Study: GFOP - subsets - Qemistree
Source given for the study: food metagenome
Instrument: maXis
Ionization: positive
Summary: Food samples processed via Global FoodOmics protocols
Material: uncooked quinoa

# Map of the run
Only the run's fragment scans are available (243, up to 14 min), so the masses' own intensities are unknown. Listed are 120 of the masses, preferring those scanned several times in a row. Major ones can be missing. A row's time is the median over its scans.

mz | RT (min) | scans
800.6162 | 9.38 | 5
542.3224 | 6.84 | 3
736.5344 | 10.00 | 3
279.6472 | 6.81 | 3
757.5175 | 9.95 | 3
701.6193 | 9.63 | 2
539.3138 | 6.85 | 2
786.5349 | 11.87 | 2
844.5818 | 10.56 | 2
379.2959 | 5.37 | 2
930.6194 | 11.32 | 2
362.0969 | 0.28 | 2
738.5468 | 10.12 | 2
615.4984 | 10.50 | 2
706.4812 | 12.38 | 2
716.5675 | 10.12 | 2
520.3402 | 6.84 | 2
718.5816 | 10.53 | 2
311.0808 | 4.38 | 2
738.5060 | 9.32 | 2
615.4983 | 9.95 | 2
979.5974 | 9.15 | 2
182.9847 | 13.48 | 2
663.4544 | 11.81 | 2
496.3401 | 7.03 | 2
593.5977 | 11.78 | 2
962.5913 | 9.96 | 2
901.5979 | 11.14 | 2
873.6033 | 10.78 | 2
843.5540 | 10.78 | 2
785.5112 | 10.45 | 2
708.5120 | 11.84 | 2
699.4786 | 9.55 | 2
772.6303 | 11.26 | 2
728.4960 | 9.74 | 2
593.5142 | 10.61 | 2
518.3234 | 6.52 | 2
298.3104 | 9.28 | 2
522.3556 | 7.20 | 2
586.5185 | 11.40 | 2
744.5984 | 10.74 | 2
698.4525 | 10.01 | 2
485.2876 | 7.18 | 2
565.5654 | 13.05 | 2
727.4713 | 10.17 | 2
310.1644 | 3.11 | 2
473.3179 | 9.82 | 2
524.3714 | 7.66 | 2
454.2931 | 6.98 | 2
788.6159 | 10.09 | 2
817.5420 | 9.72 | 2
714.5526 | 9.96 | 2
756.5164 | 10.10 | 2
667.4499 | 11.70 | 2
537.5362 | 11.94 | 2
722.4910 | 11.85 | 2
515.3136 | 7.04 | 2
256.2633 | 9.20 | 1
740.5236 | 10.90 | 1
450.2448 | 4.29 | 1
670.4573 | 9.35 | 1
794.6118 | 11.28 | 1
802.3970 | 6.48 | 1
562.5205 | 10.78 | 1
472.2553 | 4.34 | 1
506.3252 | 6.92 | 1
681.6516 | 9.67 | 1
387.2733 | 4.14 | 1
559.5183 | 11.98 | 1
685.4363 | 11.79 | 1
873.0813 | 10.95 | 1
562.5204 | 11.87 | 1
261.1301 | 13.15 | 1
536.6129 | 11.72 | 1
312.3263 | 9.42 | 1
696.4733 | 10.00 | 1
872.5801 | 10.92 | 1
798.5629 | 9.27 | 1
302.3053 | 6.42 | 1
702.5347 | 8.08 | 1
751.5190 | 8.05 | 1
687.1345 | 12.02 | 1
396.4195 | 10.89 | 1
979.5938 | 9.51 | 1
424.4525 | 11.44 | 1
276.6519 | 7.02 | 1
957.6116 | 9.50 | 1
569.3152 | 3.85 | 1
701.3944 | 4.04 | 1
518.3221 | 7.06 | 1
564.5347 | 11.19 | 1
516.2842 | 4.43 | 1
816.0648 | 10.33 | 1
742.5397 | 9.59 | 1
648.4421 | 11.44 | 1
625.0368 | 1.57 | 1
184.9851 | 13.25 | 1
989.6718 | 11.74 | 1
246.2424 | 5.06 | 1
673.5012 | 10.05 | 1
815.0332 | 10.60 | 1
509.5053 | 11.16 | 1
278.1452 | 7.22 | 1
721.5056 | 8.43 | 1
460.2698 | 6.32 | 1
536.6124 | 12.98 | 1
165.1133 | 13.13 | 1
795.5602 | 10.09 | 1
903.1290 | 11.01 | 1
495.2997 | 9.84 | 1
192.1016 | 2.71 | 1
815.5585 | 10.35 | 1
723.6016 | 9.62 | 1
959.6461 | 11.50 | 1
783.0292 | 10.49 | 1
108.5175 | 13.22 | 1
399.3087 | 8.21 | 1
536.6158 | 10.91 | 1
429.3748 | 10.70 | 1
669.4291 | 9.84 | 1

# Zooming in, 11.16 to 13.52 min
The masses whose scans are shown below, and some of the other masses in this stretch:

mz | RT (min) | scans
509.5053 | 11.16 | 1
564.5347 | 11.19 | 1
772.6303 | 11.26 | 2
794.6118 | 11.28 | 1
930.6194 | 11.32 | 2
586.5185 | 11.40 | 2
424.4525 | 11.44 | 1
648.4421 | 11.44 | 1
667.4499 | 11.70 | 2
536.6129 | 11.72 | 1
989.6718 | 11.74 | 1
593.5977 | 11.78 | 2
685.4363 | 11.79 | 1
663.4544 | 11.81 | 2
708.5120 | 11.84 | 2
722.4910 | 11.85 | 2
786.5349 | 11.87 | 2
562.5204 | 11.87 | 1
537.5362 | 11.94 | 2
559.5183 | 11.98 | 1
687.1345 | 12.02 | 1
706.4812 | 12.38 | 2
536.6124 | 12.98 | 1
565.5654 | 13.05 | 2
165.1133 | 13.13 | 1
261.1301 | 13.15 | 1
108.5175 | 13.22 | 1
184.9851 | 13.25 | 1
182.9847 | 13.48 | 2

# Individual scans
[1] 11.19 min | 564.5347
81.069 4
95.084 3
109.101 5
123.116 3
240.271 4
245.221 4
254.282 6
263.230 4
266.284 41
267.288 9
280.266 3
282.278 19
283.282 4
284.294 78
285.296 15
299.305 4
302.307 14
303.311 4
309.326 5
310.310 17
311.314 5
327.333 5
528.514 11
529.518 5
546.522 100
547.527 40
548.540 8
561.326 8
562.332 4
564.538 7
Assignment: Ion C36H70NO3+, likely [M+H]+ of C36H69NO3; structure open. Confidence 0.99. Class: Sphingolipids.
Annotated peaks: 109.101 C8H13+; 266.284 C18H36N+; 282.278 C18H36NO+; 284.294 C18H38NO+; 302.307 C18H40NO2+; 310.310 C20H40NO+; 528.514 C36H66NO+ (loss of 2 H2O); 546.522 C36H68NO2+ (loss of H2O); 564.538 precursor

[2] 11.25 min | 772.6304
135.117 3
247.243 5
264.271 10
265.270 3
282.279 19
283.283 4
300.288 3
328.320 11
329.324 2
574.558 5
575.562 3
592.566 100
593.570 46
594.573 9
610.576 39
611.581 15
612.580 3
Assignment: Ion C44H86NO9+, likely [M+H]+ of C44H85NO9; structure open. Confidence 0.99.
Annotated peaks: 247.243 C18H31+; 282.279 C18H36NO+; 328.320 C20H42NO2+; 574.558 C38H72NO2+; 592.566 C38H74NO3+; 610.576 C38H76NO4+

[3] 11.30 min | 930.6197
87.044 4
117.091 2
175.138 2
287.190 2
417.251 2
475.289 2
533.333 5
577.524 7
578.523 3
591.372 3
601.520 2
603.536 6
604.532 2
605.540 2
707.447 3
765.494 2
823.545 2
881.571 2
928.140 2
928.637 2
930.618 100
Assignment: Fragments with one fitting formula: 117.091 C6H13O2+, 87.044 C4H7O2+.

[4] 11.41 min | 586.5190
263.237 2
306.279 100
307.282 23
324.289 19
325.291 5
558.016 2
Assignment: Ion C38H68NO3+, likely [M+H]+ of C38H67NO3; structure open. Confidence 0.94. Class: Fatty Acyls.
Annotated peaks: 306.279 C20H36NO+; 324.289 C20H38NO2+
Possible structures for C38H67NO3 [M+H]+ (probability): CCCCCC=CCC=CCCCCCCCC(=O)NCCOC(=O)CCCCCCCC=CCC=CCCCCC (in silico) 0.18; CCCCCC=CCC=CCCCCCCCC(=O)N(CCO)C(=O)CCCCCCCC=CCC=CCCCCC 0.04; something else 0.78

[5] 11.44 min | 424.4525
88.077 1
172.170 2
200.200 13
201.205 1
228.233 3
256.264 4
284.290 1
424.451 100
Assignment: Ion C28H58NO+, likely [M+H]+ of C28H57NO; structure open. Confidence 0.98. Class: Fatty Acyls.
Annotated peaks: 88.077 C4H10NO+; 172.170 C10H22NO+; 200.200 C12H26NO+; 228.233 C14H30NO+; 256.264 C16H34NO+; 424.451 precursor
Possible structures for C28H57NO [M+H]+ (probability): N-hexadecyldodecanamide, CCCCCCCCCCCCCCCCNC(=O)CCCCCCCCCCC 0.46; N-dodecylhexadecanamide, CCCCCCCCCCCCCCCC(=O)NCCCCCCCCCCCC 0.14; N-octadecyldecanamide, CCCCCCCCCCCCCCCCCCNC(=O)CCCCCCCCC 0.07; N-octylicosanamide, CCCCCCCCCCCCCCCCCCCC(=O)NCCCCCCCC 0.04; N-tetradecyltetradecanamide, CCCCCCCCCCCCCCNC(=O)CCCCCCCCCCCCC 0.03; something else 0.26

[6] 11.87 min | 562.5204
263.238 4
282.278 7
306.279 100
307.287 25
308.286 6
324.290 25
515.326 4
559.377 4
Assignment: Tentative composition C36H68NO3+. Confidence 0.64.
Annotated peaks: 282.278 C18H36NO+; 306.279 C20H36NO+; 324.290 C20H38NO2+
Possible structures (probability): 2-(hexadecanoylamino)ethyl (9Z,12Z)-octadeca-9,12-dienoate, CCCCCC=CCC=CCCCCCCCC(=O)OCCNC(=O)CCCCCCCCCCCCCCC as [M+H]+ 0.08; 1-hexadecanoyl-N-(acetyl)-sphing-4-enine, CCCCCCCCCCCCCC=CC(O)C(COC(=O)CCCCCCCCCCCCCCC)NC(C)=O as [M+H-H2O]+ 0.06; CCCCCC=CCC=CCCCCCCCC(=O)NCCOC(=O)CCCCCCCCCCCCCCC as [M+H]+ (in silico) 0.04; something else 0.82

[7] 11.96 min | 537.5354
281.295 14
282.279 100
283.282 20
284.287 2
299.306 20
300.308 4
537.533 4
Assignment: Tentatively N-[2-(hexadecanoylamino)ethyl]hexadecanamide, CCCCCCCCCCCCCCCC(=O)NCCNC(=O)CCCCCCCCCCCCCCC or a related isomer (C34H68N2O2, [M+H]+). Confidence 0.68. Class: Fatty Acyls.
Annotated peaks: 281.295 C18H37N2+; 282.279 C18H36NO+; 299.306 C18H39N2O+; 537.533 precursor

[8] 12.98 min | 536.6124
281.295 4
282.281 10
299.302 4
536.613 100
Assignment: Tentative composition C37H78N+.

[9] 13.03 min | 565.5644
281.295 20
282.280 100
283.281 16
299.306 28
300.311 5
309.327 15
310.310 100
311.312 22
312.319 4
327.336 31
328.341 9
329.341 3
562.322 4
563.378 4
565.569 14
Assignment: Tentatively N-[2-(hexadecanoylamino)ethyl]octadecanamide, CCCCCCCCCCCCCCCCCC(=O)NCCNC(=O)CCCCCCCCCCCCCCC or a related isomer (C36H72N2O2, [M+H]+). Confidence 0.64. Class: Fatty Acyls.
Annotated peaks: 281.295 C18H37N2+; 282.280 C18H36NO+; 299.306 C18H39N2O+; 309.327 C20H41N2+; 310.310 C20H40NO+; 327.336 C20H43N2O+; 565.569 precursor

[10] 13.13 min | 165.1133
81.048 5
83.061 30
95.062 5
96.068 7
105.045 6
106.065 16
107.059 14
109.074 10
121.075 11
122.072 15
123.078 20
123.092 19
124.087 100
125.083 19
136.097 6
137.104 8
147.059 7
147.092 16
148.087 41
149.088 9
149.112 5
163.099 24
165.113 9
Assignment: Tentative composition C8H13N4+. Confidence 0.81.
Annotated peaks: 83.061 C4H7N2+ (loss of C4H6N2); 105.045 C6H5N2+ (loss of C2H8N2); 106.065 C7H8N+ (loss of CH5N3); 121.075 C7H9N2+ (loss of CH4N2); 122.072 C6H8N3+ (loss of C2H5N); 123.078 C6H9N3+•; 123.092 C7H11N2+ (loss of CH2N2); 124.087 C6H10N3+ (loss of C2H3N); 125.083 C5H9N4+ (loss of C3H4); 148.087 C8H10N3+ (loss of NH3); 165.113 precursor

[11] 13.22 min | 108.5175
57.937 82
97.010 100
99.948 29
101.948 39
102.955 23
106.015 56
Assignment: Reads as inorganic or metal-containing ion. This scan alone may not settle the call. Confidence 0.78.

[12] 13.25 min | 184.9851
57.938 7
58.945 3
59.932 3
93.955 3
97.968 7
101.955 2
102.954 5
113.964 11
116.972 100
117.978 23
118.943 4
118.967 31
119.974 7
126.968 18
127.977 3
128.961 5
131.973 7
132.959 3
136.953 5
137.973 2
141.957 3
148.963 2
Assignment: Reads as inorganic or metal-containing ion. Confidence 0.80.

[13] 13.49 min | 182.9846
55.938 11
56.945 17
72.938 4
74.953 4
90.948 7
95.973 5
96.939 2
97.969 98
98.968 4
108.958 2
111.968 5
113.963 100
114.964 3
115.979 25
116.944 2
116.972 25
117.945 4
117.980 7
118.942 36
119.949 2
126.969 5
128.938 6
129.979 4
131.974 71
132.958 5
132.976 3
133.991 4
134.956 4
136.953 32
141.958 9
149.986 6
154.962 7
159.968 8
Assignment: Reads as inorganic or metal-containing ion. Confidence 0.80.

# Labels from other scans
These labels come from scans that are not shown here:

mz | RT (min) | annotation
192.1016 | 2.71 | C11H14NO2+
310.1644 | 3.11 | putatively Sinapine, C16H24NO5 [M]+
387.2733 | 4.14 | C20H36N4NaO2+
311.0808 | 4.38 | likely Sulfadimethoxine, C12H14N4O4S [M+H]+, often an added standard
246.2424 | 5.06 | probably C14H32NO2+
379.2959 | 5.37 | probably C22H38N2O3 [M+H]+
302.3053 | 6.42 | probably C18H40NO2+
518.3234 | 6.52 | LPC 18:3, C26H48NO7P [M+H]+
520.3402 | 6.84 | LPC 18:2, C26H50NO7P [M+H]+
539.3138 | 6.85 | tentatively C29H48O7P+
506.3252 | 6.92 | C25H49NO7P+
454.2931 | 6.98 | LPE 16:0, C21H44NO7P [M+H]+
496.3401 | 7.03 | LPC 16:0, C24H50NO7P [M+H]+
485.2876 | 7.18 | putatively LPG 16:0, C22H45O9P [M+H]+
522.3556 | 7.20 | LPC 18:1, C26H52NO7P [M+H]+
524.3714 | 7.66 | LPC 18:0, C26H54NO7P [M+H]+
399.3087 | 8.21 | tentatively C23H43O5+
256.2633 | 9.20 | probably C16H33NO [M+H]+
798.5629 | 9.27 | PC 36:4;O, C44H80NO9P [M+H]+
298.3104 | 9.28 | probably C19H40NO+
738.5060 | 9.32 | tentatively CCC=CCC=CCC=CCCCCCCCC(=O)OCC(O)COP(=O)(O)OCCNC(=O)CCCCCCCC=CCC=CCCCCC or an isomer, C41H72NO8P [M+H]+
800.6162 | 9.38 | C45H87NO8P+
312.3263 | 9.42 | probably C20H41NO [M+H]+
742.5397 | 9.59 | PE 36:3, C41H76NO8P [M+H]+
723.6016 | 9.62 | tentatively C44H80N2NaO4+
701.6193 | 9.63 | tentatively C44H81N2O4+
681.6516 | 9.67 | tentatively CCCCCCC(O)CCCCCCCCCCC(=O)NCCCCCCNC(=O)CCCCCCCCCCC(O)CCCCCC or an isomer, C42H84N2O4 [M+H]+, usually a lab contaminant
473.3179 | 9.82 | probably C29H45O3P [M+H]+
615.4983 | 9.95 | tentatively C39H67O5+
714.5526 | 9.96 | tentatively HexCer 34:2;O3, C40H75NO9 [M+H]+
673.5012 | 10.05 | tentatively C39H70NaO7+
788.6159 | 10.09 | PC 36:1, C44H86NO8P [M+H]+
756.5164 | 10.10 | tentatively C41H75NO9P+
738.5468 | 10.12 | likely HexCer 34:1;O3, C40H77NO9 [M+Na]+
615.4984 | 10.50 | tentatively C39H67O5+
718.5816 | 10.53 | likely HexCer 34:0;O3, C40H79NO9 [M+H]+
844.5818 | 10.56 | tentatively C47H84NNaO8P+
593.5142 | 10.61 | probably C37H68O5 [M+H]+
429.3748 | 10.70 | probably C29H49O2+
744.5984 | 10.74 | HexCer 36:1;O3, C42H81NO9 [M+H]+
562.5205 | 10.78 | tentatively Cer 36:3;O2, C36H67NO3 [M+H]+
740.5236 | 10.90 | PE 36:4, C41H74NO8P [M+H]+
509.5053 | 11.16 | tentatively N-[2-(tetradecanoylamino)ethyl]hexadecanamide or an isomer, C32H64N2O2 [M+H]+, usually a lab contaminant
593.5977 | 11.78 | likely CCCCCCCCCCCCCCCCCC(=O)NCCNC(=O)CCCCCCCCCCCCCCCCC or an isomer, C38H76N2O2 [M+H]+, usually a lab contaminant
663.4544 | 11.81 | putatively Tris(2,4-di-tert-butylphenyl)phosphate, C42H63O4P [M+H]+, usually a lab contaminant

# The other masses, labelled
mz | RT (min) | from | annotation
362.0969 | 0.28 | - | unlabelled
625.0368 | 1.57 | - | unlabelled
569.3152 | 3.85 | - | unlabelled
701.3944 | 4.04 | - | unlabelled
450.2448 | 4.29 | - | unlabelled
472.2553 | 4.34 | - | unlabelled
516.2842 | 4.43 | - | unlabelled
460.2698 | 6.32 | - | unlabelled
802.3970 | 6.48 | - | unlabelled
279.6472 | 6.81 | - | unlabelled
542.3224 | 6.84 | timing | probably [M+Na]+ of the molecule that gives 520.3402 (LPC 18:2)
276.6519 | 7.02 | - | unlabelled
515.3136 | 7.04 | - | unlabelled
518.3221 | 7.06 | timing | probably [M+Na]+ of the molecule that gives 496.3401 (LPC 16:0)
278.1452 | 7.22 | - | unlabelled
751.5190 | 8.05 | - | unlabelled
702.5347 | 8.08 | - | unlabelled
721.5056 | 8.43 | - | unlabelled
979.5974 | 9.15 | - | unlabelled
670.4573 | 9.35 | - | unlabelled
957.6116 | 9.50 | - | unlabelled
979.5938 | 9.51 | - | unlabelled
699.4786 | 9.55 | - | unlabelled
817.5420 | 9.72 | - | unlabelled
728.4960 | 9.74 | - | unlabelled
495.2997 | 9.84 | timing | probably [M+Na]+ of the molecule that gives 473.3179 (C29H45O3P)
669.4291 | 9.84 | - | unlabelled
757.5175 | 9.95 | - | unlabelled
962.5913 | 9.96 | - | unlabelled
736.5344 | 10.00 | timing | probably [M+Na]+ of the molecule that gives 714.5526 (tentatively HexCer 34:2;O3)
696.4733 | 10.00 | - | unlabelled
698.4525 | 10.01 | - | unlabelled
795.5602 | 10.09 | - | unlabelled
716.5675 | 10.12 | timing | probably [M+H]+ of the molecule that gives 738.5468 (likely HexCer 34:1;O3)
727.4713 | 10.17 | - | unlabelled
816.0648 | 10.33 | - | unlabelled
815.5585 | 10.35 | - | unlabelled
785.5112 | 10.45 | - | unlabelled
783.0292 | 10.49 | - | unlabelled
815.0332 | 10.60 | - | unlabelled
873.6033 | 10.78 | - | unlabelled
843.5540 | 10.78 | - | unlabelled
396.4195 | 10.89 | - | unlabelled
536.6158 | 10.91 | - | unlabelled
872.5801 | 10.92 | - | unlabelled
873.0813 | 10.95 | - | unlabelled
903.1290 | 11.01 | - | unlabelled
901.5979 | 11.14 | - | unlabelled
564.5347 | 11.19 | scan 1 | probably C36H69NO3 [M+H]+
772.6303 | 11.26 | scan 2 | probably C44H85NO9 [M+H]+
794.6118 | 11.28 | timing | probably [M+Na]+ of the molecule that gives 772.6303 (C44H85NO9)
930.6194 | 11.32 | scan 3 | unlabelled
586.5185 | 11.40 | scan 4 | probably C38H67NO3 [M+H]+
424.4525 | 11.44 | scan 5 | probably C28H57NO [M+H]+
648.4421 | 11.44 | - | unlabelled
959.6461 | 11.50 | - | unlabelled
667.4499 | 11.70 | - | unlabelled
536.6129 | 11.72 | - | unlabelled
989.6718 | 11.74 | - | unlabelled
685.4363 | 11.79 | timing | probably [M+Na]+ of the molecule that gives 663.4544 (putatively Tris(2,4-di-tert-butylphenyl)phosphate), usually a lab contaminant
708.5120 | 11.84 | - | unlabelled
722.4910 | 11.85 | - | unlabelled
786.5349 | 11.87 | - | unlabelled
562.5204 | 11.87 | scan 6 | tentatively C36H68NO3+
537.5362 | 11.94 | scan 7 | tentatively N-[2-(hexadecanoylamino)ethyl]hexadecanamide or an isomer, C34H68N2O2 [M+H]+, usually a lab contaminant
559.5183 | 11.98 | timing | probably [M+Na]+ of the molecule that gives 537.5362 (tentatively N-[2-(hexadecanoylamino)ethyl]hexadecanamide or an isomer), usually a lab contaminant
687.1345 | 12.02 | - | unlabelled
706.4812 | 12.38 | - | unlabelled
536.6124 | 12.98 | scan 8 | tentatively C37H78N+
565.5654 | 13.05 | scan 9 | tentatively N-[2-(hexadecanoylamino)ethyl]octadecanamide or an isomer, C36H72N2O2 [M+H]+, usually a lab contaminant
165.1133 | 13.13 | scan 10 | tentatively C8H13N4+
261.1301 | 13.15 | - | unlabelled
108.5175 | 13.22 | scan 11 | probably an inorganic or metal-containing ion
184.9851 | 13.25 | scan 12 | probably an inorganic or metal-containing ion
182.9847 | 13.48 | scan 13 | probably an inorganic or metal-containing ion

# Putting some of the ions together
- At 6.84 min, 2 masses probably come from one molecule, LPC 18:2 (C26H50NO7P): 520.3402 [M+H]+ and 542.3224 [M+Na]+.
- At 7.03 min, 2 masses probably come from one molecule, LPC 16:0 (C24H50NO7P): 496.3401 [M+H]+ and 518.3221 [M+Na]+.
- At 9.82 min, 2 masses probably come from one molecule, C29H45O3P: 473.3179 [M+H]+ and 495.2997 [M+Na]+.
- At 9.96 min, 2 masses probably come from one molecule, tentatively HexCer 34:2;O3 (C40H75NO9): 714.5526 [M+H]+ and 736.5344 [M+Na]+.
- At 10.12 min, 2 masses probably come from one molecule, likely HexCer 34:1;O3 (C40H77NO9): 738.5468 [M+Na]+ and 716.5675 [M+H]+.
- At 11.26 min, 2 masses probably come from one molecule, C44H85NO9: 772.6303 [M+H]+ and 794.6118 [M+Na]+.
- At 11.81 min, 2 masses probably come from one molecule, putatively Tris(2,4-di-tert-butylphenyl)phosphate (C42H63O4P), usually a lab contaminant: 663.4544 [M+H]+ and 685.4363 [M+Na]+.
- At 11.94 min, 2 masses probably come from one molecule, tentatively N-[2-(hexadecanoylamino)ethyl]hexadecanamide or an isomer (C34H68N2O2), usually a lab contaminant: 537.5362 [M+H]+ and 559.5183 [M+Na]+.